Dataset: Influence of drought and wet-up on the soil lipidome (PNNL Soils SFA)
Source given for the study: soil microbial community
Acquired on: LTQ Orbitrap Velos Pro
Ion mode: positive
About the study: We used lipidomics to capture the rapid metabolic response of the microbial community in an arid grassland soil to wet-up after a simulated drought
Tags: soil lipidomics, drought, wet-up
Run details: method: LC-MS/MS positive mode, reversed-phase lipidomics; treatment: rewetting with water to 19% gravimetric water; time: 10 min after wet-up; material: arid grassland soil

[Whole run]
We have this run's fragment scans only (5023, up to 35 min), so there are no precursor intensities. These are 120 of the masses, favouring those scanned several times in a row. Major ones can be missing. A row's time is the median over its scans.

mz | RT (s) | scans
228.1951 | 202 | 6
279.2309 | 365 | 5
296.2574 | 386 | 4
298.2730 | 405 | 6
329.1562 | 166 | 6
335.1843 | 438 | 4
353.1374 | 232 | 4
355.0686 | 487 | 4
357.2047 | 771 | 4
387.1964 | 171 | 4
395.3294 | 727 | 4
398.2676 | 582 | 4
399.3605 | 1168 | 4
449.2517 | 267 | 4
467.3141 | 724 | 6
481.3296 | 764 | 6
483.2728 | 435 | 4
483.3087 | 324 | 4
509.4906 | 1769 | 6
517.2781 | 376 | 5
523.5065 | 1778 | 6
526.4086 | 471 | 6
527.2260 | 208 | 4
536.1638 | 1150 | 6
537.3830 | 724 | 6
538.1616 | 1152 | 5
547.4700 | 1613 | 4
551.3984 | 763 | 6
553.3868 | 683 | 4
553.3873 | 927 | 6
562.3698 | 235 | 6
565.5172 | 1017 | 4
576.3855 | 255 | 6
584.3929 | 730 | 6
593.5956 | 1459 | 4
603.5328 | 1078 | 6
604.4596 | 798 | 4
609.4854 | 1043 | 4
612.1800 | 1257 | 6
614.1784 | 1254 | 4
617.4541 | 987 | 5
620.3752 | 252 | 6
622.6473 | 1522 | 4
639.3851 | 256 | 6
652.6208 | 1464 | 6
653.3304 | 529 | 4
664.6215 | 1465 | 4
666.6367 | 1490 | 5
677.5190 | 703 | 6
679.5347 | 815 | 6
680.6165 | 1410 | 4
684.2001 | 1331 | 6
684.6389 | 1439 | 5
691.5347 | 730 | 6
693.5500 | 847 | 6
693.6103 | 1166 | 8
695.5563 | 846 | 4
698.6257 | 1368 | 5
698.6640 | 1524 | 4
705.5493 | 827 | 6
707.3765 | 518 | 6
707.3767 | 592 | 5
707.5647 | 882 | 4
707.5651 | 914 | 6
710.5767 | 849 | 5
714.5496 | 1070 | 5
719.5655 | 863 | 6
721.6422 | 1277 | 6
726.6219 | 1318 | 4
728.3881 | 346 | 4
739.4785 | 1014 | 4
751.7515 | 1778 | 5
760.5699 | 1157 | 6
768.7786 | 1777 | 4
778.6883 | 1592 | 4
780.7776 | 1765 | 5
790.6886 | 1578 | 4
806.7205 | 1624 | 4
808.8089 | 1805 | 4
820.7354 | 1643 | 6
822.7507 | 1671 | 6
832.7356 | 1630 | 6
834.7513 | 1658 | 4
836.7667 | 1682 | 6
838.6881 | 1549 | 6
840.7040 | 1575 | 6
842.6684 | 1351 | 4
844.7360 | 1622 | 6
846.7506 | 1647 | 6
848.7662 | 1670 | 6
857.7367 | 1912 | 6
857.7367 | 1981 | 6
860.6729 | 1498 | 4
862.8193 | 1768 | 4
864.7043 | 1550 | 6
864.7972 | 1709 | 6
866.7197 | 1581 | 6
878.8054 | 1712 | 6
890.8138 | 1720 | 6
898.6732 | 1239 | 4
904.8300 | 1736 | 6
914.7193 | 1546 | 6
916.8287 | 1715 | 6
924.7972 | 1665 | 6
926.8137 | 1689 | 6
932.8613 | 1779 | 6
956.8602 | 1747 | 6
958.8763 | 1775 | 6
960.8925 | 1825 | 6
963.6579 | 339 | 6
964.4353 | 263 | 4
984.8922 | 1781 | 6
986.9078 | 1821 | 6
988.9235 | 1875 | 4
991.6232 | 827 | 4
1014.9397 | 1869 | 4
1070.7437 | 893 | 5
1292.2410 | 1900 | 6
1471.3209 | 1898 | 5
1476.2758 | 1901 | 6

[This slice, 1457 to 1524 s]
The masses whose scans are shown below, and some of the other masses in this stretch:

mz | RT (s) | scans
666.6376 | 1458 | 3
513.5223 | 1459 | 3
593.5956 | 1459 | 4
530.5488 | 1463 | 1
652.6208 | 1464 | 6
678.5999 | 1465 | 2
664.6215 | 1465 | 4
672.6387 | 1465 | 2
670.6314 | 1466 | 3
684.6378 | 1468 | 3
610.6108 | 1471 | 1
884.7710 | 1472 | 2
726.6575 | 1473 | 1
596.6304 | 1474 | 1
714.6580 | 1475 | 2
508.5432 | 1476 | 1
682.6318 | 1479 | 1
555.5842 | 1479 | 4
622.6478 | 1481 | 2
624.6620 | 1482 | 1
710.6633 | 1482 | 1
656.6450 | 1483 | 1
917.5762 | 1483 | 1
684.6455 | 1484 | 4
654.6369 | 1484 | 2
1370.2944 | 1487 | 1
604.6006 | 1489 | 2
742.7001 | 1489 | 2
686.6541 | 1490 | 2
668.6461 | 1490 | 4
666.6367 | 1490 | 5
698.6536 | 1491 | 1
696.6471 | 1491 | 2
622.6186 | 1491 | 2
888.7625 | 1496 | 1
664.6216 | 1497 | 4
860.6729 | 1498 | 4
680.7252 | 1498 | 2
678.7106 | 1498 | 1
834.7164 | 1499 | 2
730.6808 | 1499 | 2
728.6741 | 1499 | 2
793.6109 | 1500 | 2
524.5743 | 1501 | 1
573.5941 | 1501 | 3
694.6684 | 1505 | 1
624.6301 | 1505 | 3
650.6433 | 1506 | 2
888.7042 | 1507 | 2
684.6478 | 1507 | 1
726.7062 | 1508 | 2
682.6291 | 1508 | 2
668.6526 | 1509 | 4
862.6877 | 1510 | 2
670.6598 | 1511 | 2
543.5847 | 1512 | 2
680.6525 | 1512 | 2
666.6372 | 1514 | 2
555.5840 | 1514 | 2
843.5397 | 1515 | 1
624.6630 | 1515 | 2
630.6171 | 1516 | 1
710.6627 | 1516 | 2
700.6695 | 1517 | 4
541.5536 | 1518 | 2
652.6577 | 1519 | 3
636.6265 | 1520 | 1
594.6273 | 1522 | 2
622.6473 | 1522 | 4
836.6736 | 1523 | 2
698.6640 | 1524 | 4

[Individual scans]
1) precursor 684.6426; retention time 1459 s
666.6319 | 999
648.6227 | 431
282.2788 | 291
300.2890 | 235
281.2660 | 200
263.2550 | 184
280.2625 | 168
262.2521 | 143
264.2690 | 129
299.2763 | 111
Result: Losses from the precursor: H2O to 666.6319, 2 H2O to 648.6227.

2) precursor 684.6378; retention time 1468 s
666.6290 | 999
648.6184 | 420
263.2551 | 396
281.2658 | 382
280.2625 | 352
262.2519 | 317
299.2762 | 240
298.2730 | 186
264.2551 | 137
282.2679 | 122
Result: Ion formula probably C42H84NO5+. What was isolated is the M+2 isotope of that ion.

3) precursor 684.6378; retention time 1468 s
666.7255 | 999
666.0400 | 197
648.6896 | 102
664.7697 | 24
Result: Ion formula probably C42H84NO5+. What was isolated is the M+2 isotope of that ion.

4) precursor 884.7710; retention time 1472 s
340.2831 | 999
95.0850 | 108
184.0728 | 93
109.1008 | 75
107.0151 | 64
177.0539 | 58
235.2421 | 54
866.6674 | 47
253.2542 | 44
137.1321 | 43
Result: Fragments with one fitting formula: 109.1008 C8H13+, 95.0850 C7H11+.

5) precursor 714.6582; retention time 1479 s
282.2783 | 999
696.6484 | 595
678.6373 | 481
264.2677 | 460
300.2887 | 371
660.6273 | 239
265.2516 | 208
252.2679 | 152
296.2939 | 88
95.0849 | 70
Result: A weak lead: Cer 43:0;O5, C43H87NO6, [M+H]+. Confidence 0.59.
Annotated peaks: 95.0849 C7H11+; 252.2679 C17H34N+; 264.2677 C18H34N+; 265.2516 C18H33O+; 282.2783 C18H36NO+; 296.2939 C19H38NO+; 300.2887 C18H38NO2+; 660.6273 C43H82NO3+ (loss of 3 H2O); 678.6373 C43H84NO4+ (loss of 2 H2O); 696.6484 C43H86NO5+ (loss of H2O)

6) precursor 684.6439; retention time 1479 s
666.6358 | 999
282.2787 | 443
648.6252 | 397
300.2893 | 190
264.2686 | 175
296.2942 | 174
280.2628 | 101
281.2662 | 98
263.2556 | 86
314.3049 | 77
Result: Ion formula probably C42H86NO5+. This scan alone may not settle the call. Confidence 0.63.
Annotated peaks: 264.2686 C18H34N+; 280.2628 C18H34NO+; 282.2787 C18H36NO+; 296.2942 C19H38NO+; 300.2893 C18H38NO2+; 314.3049 C19H40NO2+; 648.6252 C42H82NO3+ (loss of 2 H2O); 666.6358 C42H84NO4+ (loss of H2O)

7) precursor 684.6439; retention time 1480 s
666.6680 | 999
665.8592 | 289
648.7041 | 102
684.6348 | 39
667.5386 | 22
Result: Reads as inorganic or metal-containing ion. This scan alone may not settle the call. Confidence 0.77.

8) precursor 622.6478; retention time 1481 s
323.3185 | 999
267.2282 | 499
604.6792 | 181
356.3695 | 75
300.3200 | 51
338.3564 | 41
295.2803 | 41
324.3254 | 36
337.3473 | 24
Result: Ion formula probably C41H84NO2+. This scan alone may not settle the call. Confidence 0.84.

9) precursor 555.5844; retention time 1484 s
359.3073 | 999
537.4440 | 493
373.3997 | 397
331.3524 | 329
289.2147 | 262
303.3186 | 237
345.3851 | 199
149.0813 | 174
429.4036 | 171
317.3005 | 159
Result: Composition C40H75+; not identified further. This scan alone may not settle the call. Some main peaks are unassigned, so the spectrum may be mixed.

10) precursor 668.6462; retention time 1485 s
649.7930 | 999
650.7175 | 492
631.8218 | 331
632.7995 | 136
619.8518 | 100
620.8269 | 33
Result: Reads as inorganic or metal-containing ion. Confidence 0.80.

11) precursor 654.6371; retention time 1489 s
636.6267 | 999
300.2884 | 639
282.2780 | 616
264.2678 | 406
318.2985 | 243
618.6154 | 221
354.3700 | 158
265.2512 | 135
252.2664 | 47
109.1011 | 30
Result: Likely the lipid Cer 41:0;O3 (C41H83NO4, [M+H]+). Confidence 0.77.
Annotated peaks: 264.2678 C18H34N+; 265.2512 C18H33O+; 282.2780 C18H36NO+; 300.2884 C18H38NO2+; 318.2985 C18H40NO3+; 618.6154 C41H80NO2+ (loss of 2 H2O); 636.6267 C41H82NO3+ (loss of H2O)

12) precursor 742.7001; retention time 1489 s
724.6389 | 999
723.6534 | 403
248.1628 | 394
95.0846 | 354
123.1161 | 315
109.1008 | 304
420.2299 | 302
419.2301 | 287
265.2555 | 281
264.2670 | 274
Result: Fragments with one fitting formula: 123.1161 C9H15+, 109.1008 C8H13+, 95.0846 C7H11+.

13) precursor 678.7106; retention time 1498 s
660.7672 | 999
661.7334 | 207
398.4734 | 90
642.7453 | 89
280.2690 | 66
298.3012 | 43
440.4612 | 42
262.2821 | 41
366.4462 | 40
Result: Reads as inorganic or metal-containing ion. This scan alone may not settle the call. Confidence 0.70.

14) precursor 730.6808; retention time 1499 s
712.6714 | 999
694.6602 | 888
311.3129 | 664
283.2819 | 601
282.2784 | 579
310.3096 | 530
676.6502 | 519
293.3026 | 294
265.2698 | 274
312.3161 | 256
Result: Ion formula probably C44H90NO6+. What was isolated is the M+2 isotope of that ion.

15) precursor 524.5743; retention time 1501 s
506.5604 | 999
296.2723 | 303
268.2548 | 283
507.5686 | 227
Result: Ion formula probably C35H74NO+.

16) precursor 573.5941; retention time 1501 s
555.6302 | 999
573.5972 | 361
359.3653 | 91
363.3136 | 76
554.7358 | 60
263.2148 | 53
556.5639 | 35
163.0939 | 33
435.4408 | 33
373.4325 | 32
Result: Ion formula probably C40H77O+. This scan alone may not settle the call. Some main peaks are unassigned, so the spectrum may be mixed.

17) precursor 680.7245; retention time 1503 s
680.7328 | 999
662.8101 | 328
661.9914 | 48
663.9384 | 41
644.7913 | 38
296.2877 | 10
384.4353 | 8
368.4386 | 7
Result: Reads as inorganic or metal-containing ion. Confidence 0.80.

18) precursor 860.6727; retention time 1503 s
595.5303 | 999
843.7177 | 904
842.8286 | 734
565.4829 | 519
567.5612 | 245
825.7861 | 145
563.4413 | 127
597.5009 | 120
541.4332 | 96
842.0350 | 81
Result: Ion formula probably C55H90NO6+.

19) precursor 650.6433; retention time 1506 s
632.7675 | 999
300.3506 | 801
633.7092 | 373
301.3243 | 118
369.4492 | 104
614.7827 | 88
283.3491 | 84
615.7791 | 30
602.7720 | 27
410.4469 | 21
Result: Composition C42H84NO3+; not identified further. This scan alone may not settle the call. Some main peaks are unassigned, so the spectrum may be mixed.

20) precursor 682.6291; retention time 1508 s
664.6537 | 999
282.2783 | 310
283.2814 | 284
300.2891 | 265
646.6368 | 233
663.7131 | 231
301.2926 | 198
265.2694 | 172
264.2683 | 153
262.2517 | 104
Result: Composition C42H84NO5+; not identified further. This scan alone may not settle the call.

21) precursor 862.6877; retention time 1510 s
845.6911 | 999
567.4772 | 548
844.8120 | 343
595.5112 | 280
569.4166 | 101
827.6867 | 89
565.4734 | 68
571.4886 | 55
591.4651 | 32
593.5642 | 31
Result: Ion formula probably C55H92NO6+.

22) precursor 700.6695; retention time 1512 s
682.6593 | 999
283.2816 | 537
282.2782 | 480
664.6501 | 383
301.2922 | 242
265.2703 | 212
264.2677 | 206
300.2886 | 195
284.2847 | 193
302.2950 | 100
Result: Ion formula probably C43H88NO5+. What was isolated is the M+2 isotope of that ion.

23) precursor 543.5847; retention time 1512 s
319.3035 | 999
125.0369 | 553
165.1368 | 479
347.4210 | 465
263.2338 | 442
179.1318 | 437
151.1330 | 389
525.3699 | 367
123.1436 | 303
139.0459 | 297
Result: Ion formula probably C39H75+. This scan alone may not settle the call. Some main peaks are unassigned, so the spectrum may be mixed.

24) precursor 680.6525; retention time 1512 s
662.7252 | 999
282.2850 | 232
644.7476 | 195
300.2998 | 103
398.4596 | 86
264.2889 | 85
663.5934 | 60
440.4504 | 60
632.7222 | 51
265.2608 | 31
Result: Composition C43H86NO4+; not identified further. This scan alone may not settle the call. Some main peaks are unassigned, so the spectrum may be mixed.

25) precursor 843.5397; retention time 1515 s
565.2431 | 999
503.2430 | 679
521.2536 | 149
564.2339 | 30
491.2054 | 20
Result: Ion formula probably C53H71N4O5+. Confidence 0.54.
Annotated peaks: 503.2430 C32H31N4O2+; 521.2536 C32H33N4O3+; 565.2431 C33H33N4O5+

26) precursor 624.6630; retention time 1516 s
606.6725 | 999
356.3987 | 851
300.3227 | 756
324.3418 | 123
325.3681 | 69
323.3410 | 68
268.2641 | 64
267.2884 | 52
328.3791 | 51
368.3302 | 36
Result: Ion formula probably C41H86NO2+. This scan alone may not settle the call.

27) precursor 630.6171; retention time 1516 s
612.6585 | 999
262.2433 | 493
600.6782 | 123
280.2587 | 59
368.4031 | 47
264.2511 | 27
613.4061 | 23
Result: Ion formula probably C42H80NO2+. This scan alone may not settle the call. Some main peaks are unassigned, so the spectrum may be mixed.

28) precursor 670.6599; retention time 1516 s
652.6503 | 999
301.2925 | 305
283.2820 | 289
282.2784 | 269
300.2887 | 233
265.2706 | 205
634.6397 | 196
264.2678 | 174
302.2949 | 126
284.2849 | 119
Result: Ion formula probably C42H86NO4+. What was isolated is the M+2 isotope of that ion.

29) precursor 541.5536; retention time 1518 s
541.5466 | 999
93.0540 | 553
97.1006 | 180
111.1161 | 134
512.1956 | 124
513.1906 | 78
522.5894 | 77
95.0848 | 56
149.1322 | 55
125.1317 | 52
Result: A weak lead: MG O-32:0, C35H72O3, [M+H]+. Confidence 0.59.
Annotated peaks: 93.0540 C3H9O3+; 95.0848 C7H11+; 97.1006 C7H13+; 111.1161 C8H15+; 125.1317 C9H17+; 149.1322 C11H17+

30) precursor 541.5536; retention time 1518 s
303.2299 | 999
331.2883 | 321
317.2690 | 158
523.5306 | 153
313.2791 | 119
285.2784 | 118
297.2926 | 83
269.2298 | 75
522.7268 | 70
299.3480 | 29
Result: Ion formula probably C35H73O3+. This scan alone may not settle the call. Some main peaks are unassigned, so the spectrum may be mixed.

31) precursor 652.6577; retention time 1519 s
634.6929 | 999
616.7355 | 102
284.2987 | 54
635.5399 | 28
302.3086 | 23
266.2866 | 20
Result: Ion formula probably C42H86NO3+. This scan alone may not settle the call. Some main peaks are unassigned, so the spectrum may be mixed.

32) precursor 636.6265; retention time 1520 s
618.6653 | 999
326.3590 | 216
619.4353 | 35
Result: Ion formula probably C41H82NO3+. Some main peaks are unassigned, so the spectrum may be mixed.

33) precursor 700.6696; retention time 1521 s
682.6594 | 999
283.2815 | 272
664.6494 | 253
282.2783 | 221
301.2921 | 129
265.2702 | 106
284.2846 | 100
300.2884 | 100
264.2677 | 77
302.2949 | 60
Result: Composition C43H88NO5+; not identified further. What was isolated is the M+2 isotope of that ion.

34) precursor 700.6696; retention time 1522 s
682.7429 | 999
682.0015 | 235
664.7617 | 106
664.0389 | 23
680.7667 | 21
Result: Composition C43H88NO5+; not identified further. What was isolated is the M+2 isotope of that ion.

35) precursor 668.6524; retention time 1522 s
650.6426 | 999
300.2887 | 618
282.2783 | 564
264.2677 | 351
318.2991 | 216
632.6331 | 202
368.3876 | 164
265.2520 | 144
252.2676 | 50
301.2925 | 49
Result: Likely the lipid Cer 42:0;O3 (C42H85NO4, [M+H]+). Confidence 0.72.
Annotated peaks: 252.2676 C17H34N+; 264.2677 C18H34N+; 265.2520 C18H33O+; 282.2783 C18H36NO+; 300.2887 C18H38NO2+; 318.2991 C18H40NO3+; 368.3876 C24H50NO+; 632.6331 C42H82NO2+ (loss of 2 H2O); 650.6426 C42H84NO3+ (loss of H2O)

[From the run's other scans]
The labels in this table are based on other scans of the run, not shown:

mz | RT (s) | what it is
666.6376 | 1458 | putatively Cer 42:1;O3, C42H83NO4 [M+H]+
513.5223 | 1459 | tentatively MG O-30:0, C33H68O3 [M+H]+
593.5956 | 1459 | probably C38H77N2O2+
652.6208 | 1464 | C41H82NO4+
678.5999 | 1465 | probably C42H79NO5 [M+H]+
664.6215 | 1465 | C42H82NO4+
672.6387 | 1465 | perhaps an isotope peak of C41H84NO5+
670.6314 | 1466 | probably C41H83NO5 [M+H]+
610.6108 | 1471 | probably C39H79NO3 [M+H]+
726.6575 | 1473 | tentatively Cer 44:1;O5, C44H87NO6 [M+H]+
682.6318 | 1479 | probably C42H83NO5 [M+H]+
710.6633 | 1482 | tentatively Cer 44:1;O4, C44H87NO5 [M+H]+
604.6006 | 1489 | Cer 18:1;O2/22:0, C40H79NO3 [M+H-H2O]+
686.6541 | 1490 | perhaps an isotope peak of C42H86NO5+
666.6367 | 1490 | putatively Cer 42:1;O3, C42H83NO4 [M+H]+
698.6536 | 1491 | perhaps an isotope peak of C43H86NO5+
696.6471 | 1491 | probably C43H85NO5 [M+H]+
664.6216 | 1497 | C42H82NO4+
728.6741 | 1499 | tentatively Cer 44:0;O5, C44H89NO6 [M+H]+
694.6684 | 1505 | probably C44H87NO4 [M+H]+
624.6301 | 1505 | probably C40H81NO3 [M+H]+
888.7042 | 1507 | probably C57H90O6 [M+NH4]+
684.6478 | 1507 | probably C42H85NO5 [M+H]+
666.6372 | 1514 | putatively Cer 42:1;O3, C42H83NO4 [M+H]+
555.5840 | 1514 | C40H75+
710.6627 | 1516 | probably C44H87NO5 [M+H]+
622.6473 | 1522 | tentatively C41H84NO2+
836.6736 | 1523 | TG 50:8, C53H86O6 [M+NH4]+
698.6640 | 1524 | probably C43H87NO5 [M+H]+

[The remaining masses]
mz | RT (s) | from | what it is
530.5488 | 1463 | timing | probably [M+NH4]+ of the molecule that gives 513.5223 (tentatively MG O-30:0)
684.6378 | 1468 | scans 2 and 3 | perhaps an isotope peak of C42H84NO5+
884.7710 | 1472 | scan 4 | unassigned
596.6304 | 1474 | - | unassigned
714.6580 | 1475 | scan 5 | tentatively Cer 43:0;O5, C43H87NO6 [M+H]+
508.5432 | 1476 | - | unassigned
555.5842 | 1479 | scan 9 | probably C40H75+ (the spectrum may be mixed)
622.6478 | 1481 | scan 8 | tentatively C41H84NO2+
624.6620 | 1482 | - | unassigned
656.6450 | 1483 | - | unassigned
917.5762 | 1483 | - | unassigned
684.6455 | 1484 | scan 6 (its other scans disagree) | tentatively C42H86NO5+
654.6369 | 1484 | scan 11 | likely Cer 41:0;O3, C41H83NO4 [M+H]+
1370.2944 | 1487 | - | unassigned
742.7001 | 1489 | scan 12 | unassigned
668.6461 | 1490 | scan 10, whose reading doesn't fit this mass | unassigned
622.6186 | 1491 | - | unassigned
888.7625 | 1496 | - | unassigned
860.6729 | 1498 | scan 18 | tentatively C55H90NO6+
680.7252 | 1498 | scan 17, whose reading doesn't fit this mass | unassigned
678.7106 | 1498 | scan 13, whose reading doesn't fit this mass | unassigned
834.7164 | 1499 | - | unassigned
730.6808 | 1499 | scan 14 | perhaps an isotope peak of C44H90NO6+
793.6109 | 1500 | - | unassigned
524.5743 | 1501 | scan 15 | tentatively C35H74NO+
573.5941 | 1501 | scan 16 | tentatively C40H77O+ (the spectrum may be mixed)
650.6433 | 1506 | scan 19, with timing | probably [M+H-H2O]+ of the molecule that gives 668.6526 (likely Cer 42:0;O3)
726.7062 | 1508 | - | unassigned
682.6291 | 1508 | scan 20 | probably C42H84NO5+
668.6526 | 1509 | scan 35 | likely Cer 42:0;O3, C42H85NO4 [M+H]+
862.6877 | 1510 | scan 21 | tentatively C55H92NO6+
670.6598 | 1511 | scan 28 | perhaps an isotope peak of C42H86NO4+
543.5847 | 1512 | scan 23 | tentatively C39H75+ (the spectrum may be mixed)
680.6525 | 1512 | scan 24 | probably C43H86NO4+ (the spectrum may be mixed)
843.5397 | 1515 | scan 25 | tentatively C53H71N4O5+
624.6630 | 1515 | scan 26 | tentatively C41H86NO2+
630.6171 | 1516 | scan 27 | tentatively C42H80NO2+ (the spectrum may be mixed)
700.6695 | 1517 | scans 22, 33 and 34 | perhaps an isotope peak of C43H88NO5+
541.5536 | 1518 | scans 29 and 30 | tentatively MG O-32:0, C35H72O3 [M+H]+
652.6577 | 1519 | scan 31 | tentatively C42H86NO3+ (the spectrum may be mixed)
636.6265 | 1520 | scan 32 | tentatively C41H82NO3+ (the spectrum may be mixed)
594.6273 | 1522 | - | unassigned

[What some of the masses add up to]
- At 1459 s, 2 masses probably come from one molecule, tentatively MG O-30:0 (C33H68O3): 513.5223 [M+H]+ and 530.5488 [M+NH4]+.
- At 1509 s, 2 masses probably come from one molecule, likely Cer 42:0;O3 (C42H85NO4): 668.6526 [M+H]+ and 650.6433 [M+H-H2O]+.